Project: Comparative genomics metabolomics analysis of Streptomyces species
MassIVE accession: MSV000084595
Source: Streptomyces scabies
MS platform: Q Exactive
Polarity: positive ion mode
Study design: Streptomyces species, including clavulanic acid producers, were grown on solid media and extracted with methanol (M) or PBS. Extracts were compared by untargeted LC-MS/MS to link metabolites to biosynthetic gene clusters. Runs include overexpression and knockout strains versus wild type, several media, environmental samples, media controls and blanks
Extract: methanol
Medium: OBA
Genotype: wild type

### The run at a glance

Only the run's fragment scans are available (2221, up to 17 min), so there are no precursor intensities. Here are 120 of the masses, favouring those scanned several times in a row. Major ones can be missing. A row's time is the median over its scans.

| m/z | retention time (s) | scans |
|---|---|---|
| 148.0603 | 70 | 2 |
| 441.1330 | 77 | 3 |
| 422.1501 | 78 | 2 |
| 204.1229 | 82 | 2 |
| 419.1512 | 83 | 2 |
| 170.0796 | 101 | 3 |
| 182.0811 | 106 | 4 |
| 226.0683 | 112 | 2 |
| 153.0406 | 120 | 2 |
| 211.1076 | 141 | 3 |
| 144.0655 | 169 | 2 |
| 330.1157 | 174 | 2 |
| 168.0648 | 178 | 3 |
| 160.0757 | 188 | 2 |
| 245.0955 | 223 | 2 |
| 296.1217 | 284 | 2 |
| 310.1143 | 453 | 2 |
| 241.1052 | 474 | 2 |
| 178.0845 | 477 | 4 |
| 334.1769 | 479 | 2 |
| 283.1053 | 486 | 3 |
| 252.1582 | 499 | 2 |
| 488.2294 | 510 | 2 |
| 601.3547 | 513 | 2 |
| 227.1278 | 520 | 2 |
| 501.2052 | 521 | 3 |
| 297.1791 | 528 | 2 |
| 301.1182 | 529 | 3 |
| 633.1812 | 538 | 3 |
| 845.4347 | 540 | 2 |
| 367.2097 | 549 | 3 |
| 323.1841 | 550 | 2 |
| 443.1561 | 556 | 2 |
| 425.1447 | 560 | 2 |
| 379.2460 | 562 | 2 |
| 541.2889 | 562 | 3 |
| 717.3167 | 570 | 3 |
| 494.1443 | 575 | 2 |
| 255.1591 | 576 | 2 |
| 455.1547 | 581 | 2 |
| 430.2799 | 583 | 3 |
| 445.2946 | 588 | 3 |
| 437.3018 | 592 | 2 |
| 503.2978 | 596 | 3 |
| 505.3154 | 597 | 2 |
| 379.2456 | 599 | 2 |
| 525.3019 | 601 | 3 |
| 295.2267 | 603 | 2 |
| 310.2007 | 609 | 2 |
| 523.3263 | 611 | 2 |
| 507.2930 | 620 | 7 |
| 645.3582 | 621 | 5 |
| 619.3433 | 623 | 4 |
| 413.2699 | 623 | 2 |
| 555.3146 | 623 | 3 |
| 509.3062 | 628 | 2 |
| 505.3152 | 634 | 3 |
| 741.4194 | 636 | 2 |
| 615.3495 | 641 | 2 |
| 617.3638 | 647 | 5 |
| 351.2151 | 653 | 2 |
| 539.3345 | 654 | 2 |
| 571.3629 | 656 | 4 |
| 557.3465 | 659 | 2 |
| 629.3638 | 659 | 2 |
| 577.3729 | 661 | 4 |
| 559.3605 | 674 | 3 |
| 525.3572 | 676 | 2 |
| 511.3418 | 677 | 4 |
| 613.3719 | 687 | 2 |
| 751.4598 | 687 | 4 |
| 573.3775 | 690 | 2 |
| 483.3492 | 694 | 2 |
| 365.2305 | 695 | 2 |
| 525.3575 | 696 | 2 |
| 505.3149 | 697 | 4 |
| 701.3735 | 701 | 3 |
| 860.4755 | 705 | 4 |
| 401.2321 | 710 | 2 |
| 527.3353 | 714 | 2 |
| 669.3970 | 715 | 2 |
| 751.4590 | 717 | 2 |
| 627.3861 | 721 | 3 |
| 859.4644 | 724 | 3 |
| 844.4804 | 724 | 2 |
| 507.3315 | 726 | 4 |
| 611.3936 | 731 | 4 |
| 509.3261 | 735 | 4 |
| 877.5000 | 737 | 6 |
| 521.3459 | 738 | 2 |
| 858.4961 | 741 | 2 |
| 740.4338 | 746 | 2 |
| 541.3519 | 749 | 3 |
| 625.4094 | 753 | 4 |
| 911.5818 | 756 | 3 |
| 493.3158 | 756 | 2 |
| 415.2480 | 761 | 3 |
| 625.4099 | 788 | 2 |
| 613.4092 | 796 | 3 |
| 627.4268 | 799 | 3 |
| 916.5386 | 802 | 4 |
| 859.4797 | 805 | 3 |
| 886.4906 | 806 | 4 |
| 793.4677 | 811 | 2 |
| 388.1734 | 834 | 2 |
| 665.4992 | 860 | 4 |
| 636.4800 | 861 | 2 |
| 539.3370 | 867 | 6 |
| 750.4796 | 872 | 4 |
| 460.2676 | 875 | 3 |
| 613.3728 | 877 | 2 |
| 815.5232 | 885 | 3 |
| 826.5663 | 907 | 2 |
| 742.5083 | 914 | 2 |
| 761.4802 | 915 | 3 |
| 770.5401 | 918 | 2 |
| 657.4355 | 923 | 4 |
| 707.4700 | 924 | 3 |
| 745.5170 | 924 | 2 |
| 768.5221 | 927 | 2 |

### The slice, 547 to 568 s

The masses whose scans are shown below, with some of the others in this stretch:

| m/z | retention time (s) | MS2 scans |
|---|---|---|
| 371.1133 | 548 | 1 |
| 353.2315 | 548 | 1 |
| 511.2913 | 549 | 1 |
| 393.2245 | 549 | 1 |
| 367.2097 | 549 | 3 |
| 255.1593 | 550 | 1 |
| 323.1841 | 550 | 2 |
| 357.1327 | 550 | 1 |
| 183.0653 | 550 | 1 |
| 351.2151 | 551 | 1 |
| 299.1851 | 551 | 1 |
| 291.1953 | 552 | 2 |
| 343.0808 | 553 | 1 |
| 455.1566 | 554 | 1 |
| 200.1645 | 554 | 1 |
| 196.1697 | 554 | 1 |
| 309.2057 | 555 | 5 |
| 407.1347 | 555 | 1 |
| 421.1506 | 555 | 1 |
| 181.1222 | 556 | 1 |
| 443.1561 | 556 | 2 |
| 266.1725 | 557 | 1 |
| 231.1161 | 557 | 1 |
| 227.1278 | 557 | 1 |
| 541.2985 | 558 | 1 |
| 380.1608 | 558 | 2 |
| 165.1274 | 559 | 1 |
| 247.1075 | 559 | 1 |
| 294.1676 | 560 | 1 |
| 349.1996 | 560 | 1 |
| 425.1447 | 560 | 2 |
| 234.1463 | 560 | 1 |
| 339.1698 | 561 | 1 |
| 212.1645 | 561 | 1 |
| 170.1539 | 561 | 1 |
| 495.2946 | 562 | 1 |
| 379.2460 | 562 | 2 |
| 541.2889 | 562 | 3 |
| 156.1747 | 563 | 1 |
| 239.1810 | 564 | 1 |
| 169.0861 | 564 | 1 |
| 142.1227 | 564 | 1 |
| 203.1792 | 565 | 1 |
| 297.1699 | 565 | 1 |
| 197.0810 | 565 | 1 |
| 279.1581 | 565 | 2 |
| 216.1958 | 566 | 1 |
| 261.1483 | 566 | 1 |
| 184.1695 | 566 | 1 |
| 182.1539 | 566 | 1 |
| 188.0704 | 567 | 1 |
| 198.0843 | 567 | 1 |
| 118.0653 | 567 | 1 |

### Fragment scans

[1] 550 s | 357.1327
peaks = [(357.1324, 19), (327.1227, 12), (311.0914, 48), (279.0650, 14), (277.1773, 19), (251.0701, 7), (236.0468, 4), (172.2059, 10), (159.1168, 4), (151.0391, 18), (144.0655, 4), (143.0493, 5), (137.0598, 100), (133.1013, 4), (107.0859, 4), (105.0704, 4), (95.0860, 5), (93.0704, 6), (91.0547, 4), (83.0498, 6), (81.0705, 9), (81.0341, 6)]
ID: C20H21O6+; most likely C20H20O6 as [M+H]+. No structure assigned.
Annotated peaks: 81.0341 C5H5O+ | 81.0705 C6H9+ | 83.0498 C5H7O+ | 93.0704 C7H9+ | 95.0860 C7H11+ | 107.0859 C8H11+ | 137.0598 C8H9O2+ | 143.0493 C10H7O+ | 151.0391 C8H7O3+ | 251.0701 C16H11O3+ | 279.0650 C17H11O4+ | 311.0914 C18H15O5+ (loss of C2H6O) | 327.1227 C19H19O5+ (loss of CH2O) | 357.1324 precursor

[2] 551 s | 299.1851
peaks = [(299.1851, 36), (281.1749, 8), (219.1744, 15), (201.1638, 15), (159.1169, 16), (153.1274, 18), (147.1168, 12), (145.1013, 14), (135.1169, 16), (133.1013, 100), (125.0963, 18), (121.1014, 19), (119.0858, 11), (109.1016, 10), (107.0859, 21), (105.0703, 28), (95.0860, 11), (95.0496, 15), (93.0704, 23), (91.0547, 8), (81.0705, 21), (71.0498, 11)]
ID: The ion is C16H27O5+.
Annotated peaks: 71.0498 C4H7O+ | 81.0705 C6H9+ | 91.0547 C7H7+ | 93.0704 C7H9+ | 95.0496 C6H7O+ | 95.0860 C7H11+ | 105.0703 C8H9+ | 107.0859 C8H11+ | 109.1016 C8H13+ | 119.0858 C9H11+ | 121.1014 C9H13+ | 125.0963 C8H13O+ | 133.1013 C10H13+ | 135.1169 C10H15+ | 145.1013 C11H13+ | 147.1168 C11H15+ | 153.1274 C10H17O+ | 159.1169 C12H15+ | 201.1638 C15H21+ | 219.1744 C15H23O+ (loss of CH4O4) | 281.1749 C16H25O4+ (loss of H2O) | 299.1851 precursor

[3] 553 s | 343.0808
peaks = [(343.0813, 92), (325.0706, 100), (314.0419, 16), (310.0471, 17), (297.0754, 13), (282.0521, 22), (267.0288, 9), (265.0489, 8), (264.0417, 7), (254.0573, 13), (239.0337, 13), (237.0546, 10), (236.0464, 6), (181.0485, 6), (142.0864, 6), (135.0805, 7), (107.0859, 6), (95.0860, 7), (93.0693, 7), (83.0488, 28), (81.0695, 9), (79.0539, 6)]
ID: C18H15O7+; most likely C18H14O7 as [M+H]+. No structure assigned.
Annotated peaks: 79.0539 C6H7+ | 81.0695 C6H9+ | 83.0488 C5H7O+ | 93.0693 C7H9+ | 237.0546 C15H9O3+ | 254.0573 C15H10O4+• | 282.0521 C16H10O5+• | 297.0754 C17H13O5+ (loss of CH2O2) | 310.0471 C17H10O6+• | 314.0419 C16H10O7+• | 325.0706 C18H13O6+ (loss of H2O) | 343.0813 precursor

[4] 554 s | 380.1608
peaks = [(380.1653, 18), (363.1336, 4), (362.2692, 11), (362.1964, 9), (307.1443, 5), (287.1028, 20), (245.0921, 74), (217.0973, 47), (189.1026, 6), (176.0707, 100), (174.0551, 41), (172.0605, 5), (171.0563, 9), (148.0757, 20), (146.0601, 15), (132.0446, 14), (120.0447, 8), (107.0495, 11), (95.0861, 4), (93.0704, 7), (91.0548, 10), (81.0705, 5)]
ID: Ion formula probably C21H22N3O4+.
Annotated peaks: 81.0705 C6H9+ | 91.0548 C7H7+ | 93.0704 C7H9+ | 95.0861 C7H11+ | 107.0495 C7H7O+ | 120.0447 C7H6NO+ | 132.0446 C8H6NO+ | 146.0601 C9H8NO+ | 148.0757 C9H10NO+ | 171.0563 C10H7N2O+ | 172.0605 C7H10NO4+ | 174.0551 C10H8NO2+ | 176.0707 C10H10NO2+ | 189.1026 C11H13N2O+ | 217.0973 C12H13N2O2+ | 245.0921 C13H13N2O3+ | 287.1028 C15H15N2O4+ (loss of C6H7N) | 307.1443 C19H19N2O2+ (loss of C2H3NO2) | 363.1336 C21H19N2O4+ (loss of NH3) | 380.1653 precursor

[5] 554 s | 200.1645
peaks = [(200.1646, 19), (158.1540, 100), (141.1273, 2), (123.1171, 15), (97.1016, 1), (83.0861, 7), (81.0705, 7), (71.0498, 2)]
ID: The ion is C11H22NO2+.
Annotated peaks: 81.0705 C6H9+ | 83.0861 C6H11+ | 123.1171 C9H15+ (loss of C2H7NO2) | 158.1540 C9H20NO+ (loss of C2H2O) | 200.1646 precursor

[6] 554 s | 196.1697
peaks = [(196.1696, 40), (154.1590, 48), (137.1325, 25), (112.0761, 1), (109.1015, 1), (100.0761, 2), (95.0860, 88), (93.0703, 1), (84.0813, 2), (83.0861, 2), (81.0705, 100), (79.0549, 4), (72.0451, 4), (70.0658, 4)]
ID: Likely N-[(2E,4E)-deca-2,4-dienyl]acetamide, CCCCCC=CC=CCNC(C)=O or a close isomer (C12H21NO, [M+H]+).
Annotated peaks: 79.0549 C6H7+ | 81.0705 C6H9+ | 95.0860 C7H11+ | 137.1325 C10H17+ (loss of C2H5NO) | 154.1590 C10H20N+ (loss of C2H2O) | 196.1696 precursor

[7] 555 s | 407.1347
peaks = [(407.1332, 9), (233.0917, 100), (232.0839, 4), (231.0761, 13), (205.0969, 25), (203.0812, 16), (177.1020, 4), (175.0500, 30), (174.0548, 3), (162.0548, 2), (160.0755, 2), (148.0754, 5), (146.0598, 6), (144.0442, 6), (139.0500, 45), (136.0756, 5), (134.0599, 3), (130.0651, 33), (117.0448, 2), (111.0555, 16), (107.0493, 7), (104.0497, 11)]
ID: C21H19N4O5+; most likely C21H18N4O5 as [M+H]+. No structure assigned.
Annotated peaks: 104.0497 C7H6N+ | 107.0493 C7H7O+ | 111.0555 C5H7N2O+ | 130.0651 C9H8N+ | 136.0756 C8H10NO+ | 139.0500 C6H7N2O2+ | 144.0442 C9H6NO+ | 146.0598 C9H8NO+ | 148.0754 C9H10NO+ | 175.0500 C9H7N2O2+ | 203.0812 C11H11N2O2+ | 205.0969 C11H13N2O2+ | 231.0761 C12H11N2O3+ | 233.0917 C12H13N2O3+ | 407.1332 precursor

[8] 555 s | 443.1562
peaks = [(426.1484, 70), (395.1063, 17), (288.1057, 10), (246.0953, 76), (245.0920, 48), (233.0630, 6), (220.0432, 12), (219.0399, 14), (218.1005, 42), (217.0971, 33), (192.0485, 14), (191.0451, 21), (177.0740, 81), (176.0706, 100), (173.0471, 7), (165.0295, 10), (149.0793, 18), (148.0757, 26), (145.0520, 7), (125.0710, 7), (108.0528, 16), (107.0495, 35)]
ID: Ion formula probably C21H23N4O7+. This ion alone may not settle the call.
Annotated peaks: 107.0495 C7H7O+ | 125.0710 C6H9N2O+ | 145.0520 C7H5N4+ | 148.0757 C9H10NO+ | 165.0295 C7H5N2O3+ | 176.0706 C10H10NO2+ | 191.0451 C9H7N2O3+ | 217.0971 C12H13N2O2+ | 219.0399 C10H7N2O4+ | 220.0432 C5H8N4O6+• | 245.0920 C13H13N2O3+

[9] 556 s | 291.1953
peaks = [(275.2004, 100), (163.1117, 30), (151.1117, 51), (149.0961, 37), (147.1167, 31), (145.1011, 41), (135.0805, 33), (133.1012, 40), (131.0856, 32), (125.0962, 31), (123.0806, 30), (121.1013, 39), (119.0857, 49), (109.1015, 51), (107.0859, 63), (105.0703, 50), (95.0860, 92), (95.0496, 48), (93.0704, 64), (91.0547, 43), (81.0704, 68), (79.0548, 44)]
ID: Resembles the [M+H-2H2O]+ spectrum of FA 18:2;O3 (m/z 293.2111); the precursor differs by -H2. 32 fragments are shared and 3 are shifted. Ion formula C18H27O3+. Treat the relationship as a lead only.
Annotated peaks: 79.0548 C6H7+ | 81.0704 C6H9+ | 91.0547 C7H7+ | 93.0704 C7H9+ | 95.0496 C6H7O+ | 95.0860 C7H11+ | 105.0703 C8H9+ | 107.0859 C8H11+ | 109.1015 C8H13+ | 119.0857 C9H11+ | 121.1013 C9H13+ | 123.0806 C8H11O+ | 125.0962 C8H13O+ | 131.0856 C10H11+ | 133.1012 C10H13+ | 135.0805 C9H11O+ | 145.1011 C11H13+ | 147.1167 C11H15+ | 149.0961 C10H13O+ | 151.1117 C10H15O+ | 163.1117 C11H15O+

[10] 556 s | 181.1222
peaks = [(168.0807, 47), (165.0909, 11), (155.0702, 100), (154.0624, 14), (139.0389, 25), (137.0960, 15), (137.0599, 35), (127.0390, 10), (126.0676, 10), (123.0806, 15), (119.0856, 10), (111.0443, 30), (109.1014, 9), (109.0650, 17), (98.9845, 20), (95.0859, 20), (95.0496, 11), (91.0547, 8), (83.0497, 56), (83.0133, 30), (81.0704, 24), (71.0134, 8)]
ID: The ion is C11H17O2+.
Annotated peaks: 71.0134 C3H3O2+ | 81.0704 C6H9+ | 83.0133 C4H3O2+ (loss of C7H14) | 83.0497 C5H7O+ (loss of C6H10O) | 91.0547 C7H7+ (loss of C4H10O2) | 95.0496 C6H7O+ (loss of C5H10O) | 95.0859 C7H11+ (loss of C4H6O2) | 109.0650 C7H9O+ (loss of C4H8O) | 109.1014 C8H13+ (loss of C3H4O2) | 111.0443 C6H7O2+ (loss of C5H10) | 119.0856 C9H11+ (loss of C2H6O2) | 123.0806 C8H11O+ (loss of C3H6O) | 137.0599 C8H9O2+ (loss of C3H8) | 137.0960 C9H13O+ (loss of C2H4O) | 165.0909 C10H13O2+ (loss of CH4)

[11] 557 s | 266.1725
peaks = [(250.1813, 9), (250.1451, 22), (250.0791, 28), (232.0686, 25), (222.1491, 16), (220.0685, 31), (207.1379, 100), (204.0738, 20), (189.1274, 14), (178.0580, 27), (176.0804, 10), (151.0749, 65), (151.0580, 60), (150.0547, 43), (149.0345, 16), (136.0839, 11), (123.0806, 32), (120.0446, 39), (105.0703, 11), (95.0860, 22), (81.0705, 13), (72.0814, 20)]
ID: Ion formula probably C13H25NNaO3+. This ion alone may not settle the call. Some main peaks are unassigned, so the spectrum may be mixed.

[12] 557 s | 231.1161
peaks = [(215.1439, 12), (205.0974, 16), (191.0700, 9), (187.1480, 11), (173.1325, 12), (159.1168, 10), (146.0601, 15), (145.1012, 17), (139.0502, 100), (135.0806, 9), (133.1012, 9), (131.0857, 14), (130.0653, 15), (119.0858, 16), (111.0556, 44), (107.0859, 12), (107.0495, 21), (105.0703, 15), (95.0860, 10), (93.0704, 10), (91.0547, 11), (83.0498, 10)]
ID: Fragments with one fitting formula: 131.0857 C10H11+, 111.0556 C5H7N2O+, 107.0859 C8H11+, 105.0703 C8H9+, 95.0860 C7H11+, 93.0704 C7H9+, 91.0547 C7H7+. Tentative formulas, best first: C10H19N2O2S+, score 0.47.

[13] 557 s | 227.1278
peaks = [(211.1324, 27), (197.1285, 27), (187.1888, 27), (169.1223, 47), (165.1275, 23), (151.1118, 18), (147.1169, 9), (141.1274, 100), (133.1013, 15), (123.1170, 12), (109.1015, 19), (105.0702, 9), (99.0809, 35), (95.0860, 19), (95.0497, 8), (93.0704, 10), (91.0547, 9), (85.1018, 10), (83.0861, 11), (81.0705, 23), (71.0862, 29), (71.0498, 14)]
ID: C12H19O4+; most likely C12H18O4 as [M+H]+. No structure assigned.
Annotated peaks: 71.0498 C4H7O+ | 71.0862 C5H11+ | 81.0705 C6H9+ | 83.0861 C6H11+ | 85.1018 C6H13+ | 91.0547 C7H7+ | 93.0704 C7H9+ | 95.0497 C6H7O+ | 95.0860 C7H11+ | 99.0809 C6H11O+ | 105.0702 C8H9+ | 109.1015 C8H13+ | 123.1170 C9H15+ | 133.1013 C10H13+ (loss of C2H6O4) | 141.1274 C9H17O+ (loss of C3H2O3) | 147.1169 C11H15+ (loss of CH4O4) | 151.1118 C10H15O+ (loss of C2H4O3) | 165.1275 C11H17O+ (loss of CH2O3) | 169.1223 C10H17O2+ (loss of C2H2O2)

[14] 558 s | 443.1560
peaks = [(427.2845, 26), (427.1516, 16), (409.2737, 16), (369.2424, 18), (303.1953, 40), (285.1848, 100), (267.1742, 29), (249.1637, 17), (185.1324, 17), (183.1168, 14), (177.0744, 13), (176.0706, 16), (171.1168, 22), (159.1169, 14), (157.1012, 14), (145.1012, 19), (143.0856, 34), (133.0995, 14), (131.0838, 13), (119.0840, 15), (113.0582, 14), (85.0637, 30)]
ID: Ion formula probably C21H23N4O7+. This ion alone may not settle the call.

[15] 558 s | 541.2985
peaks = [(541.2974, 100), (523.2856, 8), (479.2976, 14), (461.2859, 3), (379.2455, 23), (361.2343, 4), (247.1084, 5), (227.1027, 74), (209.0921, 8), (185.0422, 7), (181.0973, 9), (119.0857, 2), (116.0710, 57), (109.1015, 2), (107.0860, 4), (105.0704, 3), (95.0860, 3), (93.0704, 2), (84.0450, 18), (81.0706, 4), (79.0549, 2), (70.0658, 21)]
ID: Neutral losses: C6H10O5 to 379.2455. Fragments with one fitting formula: 116.0710 C5H10NO2+, 107.0860 C8H11+, 84.0450 C4H6NO+.

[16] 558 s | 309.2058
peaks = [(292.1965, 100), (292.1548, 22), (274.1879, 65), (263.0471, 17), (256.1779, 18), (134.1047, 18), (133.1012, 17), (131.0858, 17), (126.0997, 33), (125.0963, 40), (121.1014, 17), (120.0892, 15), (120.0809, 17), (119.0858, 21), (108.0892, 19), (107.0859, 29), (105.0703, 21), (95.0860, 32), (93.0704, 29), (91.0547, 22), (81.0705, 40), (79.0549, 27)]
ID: Fragments with one fitting formula: 133.1012 C10H13+, 131.0858 C10H11+, 125.0963 C8H13O+, 121.1014 C9H13+, 120.0809 C8H10N+, 119.0858 C9H11+, 107.0859 C8H11+, 105.0703 C8H9+, 95.0860 C7H11+, 93.0704 C7H9+, 91.0547 C7H7+, 81.0705 C6H9+.

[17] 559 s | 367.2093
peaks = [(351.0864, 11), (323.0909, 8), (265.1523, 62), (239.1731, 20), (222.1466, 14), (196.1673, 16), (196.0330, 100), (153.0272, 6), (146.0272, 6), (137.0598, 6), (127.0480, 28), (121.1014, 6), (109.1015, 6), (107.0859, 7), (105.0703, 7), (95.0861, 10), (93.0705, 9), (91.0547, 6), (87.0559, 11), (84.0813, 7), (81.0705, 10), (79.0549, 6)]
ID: Ion formula probably C18H32NaO6+. The call may need more than this one scan. Some main peaks are unassigned, so the spectrum may be mixed.

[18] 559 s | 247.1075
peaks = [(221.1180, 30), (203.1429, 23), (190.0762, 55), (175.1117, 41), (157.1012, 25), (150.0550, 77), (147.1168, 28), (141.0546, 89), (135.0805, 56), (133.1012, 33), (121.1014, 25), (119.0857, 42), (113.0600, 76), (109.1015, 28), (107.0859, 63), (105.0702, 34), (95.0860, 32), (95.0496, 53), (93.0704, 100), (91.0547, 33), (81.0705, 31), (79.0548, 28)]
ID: Ion formula probably C13H15N2O3+. This ion alone may not settle the call.
Annotated peaks: 79.0548 C6H7+ | 81.0705 C6H9+ | 91.0547 C7H7+ | 93.0704 C7H9+ | 95.0496 C6H7O+ | 95.0860 C7H11+ | 105.0702 C8H9+ | 107.0859 C8H11+ | 113.0600 C6H9O2+ | 119.0857 C9H11+ | 121.1014 C9H13+ | 133.1012 C10H13+ | 135.0805 C9H11O+ | 141.0546 C7H9O3+ | 147.1168 C11H15+ (loss of C2N2O3) | 150.0550 C8H8NO2+ (loss of C5H7NO) | 157.1012 C12H13+ (loss of CH2N2O3) | 175.1117 C12H15O+ (loss of CN2O2)

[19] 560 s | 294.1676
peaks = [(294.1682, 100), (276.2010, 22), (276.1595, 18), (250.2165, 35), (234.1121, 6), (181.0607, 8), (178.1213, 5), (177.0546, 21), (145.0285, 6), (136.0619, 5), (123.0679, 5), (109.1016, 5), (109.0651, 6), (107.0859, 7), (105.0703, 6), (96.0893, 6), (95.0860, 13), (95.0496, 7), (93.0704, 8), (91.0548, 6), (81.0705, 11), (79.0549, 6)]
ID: The ion is C14H25NNaO4+. This ion alone may not settle the call.

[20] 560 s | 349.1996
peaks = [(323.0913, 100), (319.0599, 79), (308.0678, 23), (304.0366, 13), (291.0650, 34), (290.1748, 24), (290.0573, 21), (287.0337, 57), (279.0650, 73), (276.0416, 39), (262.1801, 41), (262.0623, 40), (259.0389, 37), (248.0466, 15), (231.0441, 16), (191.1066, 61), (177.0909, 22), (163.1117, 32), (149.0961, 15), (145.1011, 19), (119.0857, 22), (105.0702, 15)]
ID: Ion formula probably C20H29O5+. A better scan would help confirm this. Some main peaks are unassigned, so the spectrum may be mixed.

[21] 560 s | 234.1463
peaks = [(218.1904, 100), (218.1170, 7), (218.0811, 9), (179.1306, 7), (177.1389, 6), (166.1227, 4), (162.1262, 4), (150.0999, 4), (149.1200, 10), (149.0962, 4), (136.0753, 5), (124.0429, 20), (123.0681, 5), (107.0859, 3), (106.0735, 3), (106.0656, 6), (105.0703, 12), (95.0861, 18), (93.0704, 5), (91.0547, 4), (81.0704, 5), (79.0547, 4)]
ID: The ion is C12H21NNaO2+. This ion alone may not settle the call. Some main peaks are unassigned, so the spectrum may be mixed.

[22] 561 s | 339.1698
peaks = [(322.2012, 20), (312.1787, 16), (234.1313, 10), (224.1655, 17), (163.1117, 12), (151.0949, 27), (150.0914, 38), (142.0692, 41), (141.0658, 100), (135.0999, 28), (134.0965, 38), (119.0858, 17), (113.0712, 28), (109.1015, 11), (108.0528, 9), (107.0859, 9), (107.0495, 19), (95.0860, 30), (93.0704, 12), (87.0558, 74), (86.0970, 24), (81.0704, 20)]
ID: Fragments with one fitting formula: 163.1117 C11H15O+, 150.0914 C9H12NO+, 141.0658 C6H9N2O2+, 134.0965 C9H12N+, 119.0858 C9H11+, 113.0712 C5H9N2O+, 109.1015 C8H13+, 107.0859 C8H11+, 107.0495 C7H7O+, 95.0860 C7H11+, 93.0704 C7H9+, 87.0558 C3H7N2O+, 86.0970 C5H12N+, 81.0704 C6H9+.

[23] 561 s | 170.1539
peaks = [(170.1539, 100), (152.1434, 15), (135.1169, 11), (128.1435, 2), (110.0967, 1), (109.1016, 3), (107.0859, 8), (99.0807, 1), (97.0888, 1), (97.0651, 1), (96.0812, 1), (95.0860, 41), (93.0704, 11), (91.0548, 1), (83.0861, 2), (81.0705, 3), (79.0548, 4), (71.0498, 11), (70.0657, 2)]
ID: The ion is C10H20NO+.
Annotated peaks: 71.0498 C4H7O+ (loss of C6H13N) | 79.0548 C6H7+ | 81.0705 C6H9+ (loss of C4H11NO) | 83.0861 C6H11+ (loss of C4H9NO) | 93.0704 C7H9+ | 95.0860 C7H11+ (loss of C3H9NO) | 107.0859 C8H11+ | 109.1016 C8H13+ (loss of C2H7NO) | 135.1169 C10H15+ (loss of H2O + NH3) | 152.1434 C10H18N+ (loss of H2O) | 170.1539 precursor

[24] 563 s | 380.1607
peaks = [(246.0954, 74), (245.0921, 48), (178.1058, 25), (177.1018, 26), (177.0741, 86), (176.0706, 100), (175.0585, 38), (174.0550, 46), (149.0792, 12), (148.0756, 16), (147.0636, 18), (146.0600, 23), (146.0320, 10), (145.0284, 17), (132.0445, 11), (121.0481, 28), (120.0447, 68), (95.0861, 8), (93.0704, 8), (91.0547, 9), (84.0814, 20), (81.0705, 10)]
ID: Fragments with one fitting formula: 148.0756 C9H10NO+, 146.0600 C9H8NO+, 95.0861 C7H11+, 93.0704 C7H9+, 91.0547 C7H7+, 84.0814 C5H10N+.

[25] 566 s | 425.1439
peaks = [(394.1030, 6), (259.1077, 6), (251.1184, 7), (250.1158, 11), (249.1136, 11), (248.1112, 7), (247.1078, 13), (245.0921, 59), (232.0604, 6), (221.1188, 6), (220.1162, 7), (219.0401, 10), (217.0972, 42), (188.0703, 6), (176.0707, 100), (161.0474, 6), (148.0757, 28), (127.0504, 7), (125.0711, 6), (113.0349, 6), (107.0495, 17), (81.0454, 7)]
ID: C21H21N4O6+; most likely C21H20N4O6 as [M+H]+. No structure assigned. Likely class: Carboxylic acids and derivatives.
Annotated peaks: 81.0454 C4H5N2+ | 107.0495 C7H7O+ | 113.0349 C4H5N2O2+ | 125.0711 C6H9N2O+ | 127.0504 C5H7N2O2+ | 148.0757 C9H10NO+ | 176.0707 C10H10NO2+ | 188.0703 C11H10NO2+ | 217.0972 C12H13N2O2+ | 219.0401 C10H7N2O4+ | 232.0604 C12H10NO4+ | 245.0921 C13H13N2O3+ | 247.1078 C13H15N2O3+ | 249.1136 C15H13N4+ | 251.1184 C16H15N2O+ | 259.1077 C14H15N2O3+ | 394.1030 C20H16N3O6+ (loss of CH5N)

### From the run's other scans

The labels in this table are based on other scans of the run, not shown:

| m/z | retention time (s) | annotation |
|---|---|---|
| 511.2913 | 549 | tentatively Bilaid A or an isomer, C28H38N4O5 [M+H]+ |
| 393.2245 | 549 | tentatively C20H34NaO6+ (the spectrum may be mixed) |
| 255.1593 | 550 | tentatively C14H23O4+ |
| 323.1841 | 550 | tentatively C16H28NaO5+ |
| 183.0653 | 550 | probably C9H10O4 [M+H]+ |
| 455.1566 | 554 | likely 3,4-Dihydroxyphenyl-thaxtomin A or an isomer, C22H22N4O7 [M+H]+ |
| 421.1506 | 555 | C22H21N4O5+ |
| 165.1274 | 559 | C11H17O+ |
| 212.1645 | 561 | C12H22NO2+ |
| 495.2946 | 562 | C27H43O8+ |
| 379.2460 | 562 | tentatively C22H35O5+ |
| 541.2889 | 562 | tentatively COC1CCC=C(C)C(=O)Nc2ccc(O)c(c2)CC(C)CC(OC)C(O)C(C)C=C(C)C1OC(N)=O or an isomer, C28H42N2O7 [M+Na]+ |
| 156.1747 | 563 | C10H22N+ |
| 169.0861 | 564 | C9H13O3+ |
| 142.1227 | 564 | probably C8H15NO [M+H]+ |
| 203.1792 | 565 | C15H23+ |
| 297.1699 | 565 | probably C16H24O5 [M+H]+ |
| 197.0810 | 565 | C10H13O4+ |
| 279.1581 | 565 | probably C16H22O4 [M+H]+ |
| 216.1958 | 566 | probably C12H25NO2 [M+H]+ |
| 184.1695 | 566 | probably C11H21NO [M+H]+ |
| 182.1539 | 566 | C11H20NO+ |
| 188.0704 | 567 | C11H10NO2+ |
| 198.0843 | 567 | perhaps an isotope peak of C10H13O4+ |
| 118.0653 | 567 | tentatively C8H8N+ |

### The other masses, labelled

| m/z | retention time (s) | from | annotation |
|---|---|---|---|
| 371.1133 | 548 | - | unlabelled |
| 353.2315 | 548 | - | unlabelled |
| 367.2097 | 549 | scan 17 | tentatively C18H32NaO6+ (the spectrum may be mixed) |
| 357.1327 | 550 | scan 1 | probably C20H20O6 [M+H]+ |
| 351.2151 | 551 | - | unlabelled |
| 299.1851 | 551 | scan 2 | C16H27O5+ |
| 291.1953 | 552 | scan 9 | C18H27O3+ |
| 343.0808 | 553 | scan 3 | probably C18H14O7 [M+H]+ |
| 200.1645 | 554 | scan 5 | C11H22NO2+ |
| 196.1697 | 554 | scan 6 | likely N-[(2E,4E)-deca-2,4-dienyl]acetamide or an isomer, C12H21NO [M+H]+ |
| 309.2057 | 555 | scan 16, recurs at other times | unlabelled (perhaps background, or a peak's tail) |
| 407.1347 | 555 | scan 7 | probably C21H18N4O5 [M+H]+ |
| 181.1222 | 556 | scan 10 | C11H17O2+ |
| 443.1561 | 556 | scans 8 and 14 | tentatively C21H23N4O7+ |
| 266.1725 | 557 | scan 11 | tentatively C13H25NNaO3+ (the spectrum may be mixed) |
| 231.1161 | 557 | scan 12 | unlabelled |
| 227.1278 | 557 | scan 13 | probably C12H18O4 [M+H]+ |
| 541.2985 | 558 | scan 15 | unlabelled |
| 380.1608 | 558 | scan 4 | tentatively C21H22N3O4+ |
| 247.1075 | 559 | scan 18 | tentatively C13H15N2O3+ |
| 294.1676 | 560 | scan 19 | probably C14H25NNaO4+ |
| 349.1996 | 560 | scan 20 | tentatively C20H29O5+ (the spectrum may be mixed) |
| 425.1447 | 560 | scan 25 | probably C21H20N4O6 [M+H]+ |
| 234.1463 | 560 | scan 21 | probably C12H21NNaO2+ (the spectrum may be mixed) |
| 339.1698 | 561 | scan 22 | unlabelled |
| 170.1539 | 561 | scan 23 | C10H20NO+ |
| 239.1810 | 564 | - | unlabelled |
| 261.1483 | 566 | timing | probably [M+H-H2O]+ of the molecule that gives 279.1581 (C16H22O4) |

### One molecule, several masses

- At 565 s, 2 masses probably come from one molecule, C16H22O4: 279.1581 [M+H]+ and 261.1483 [M+H-H2O]+.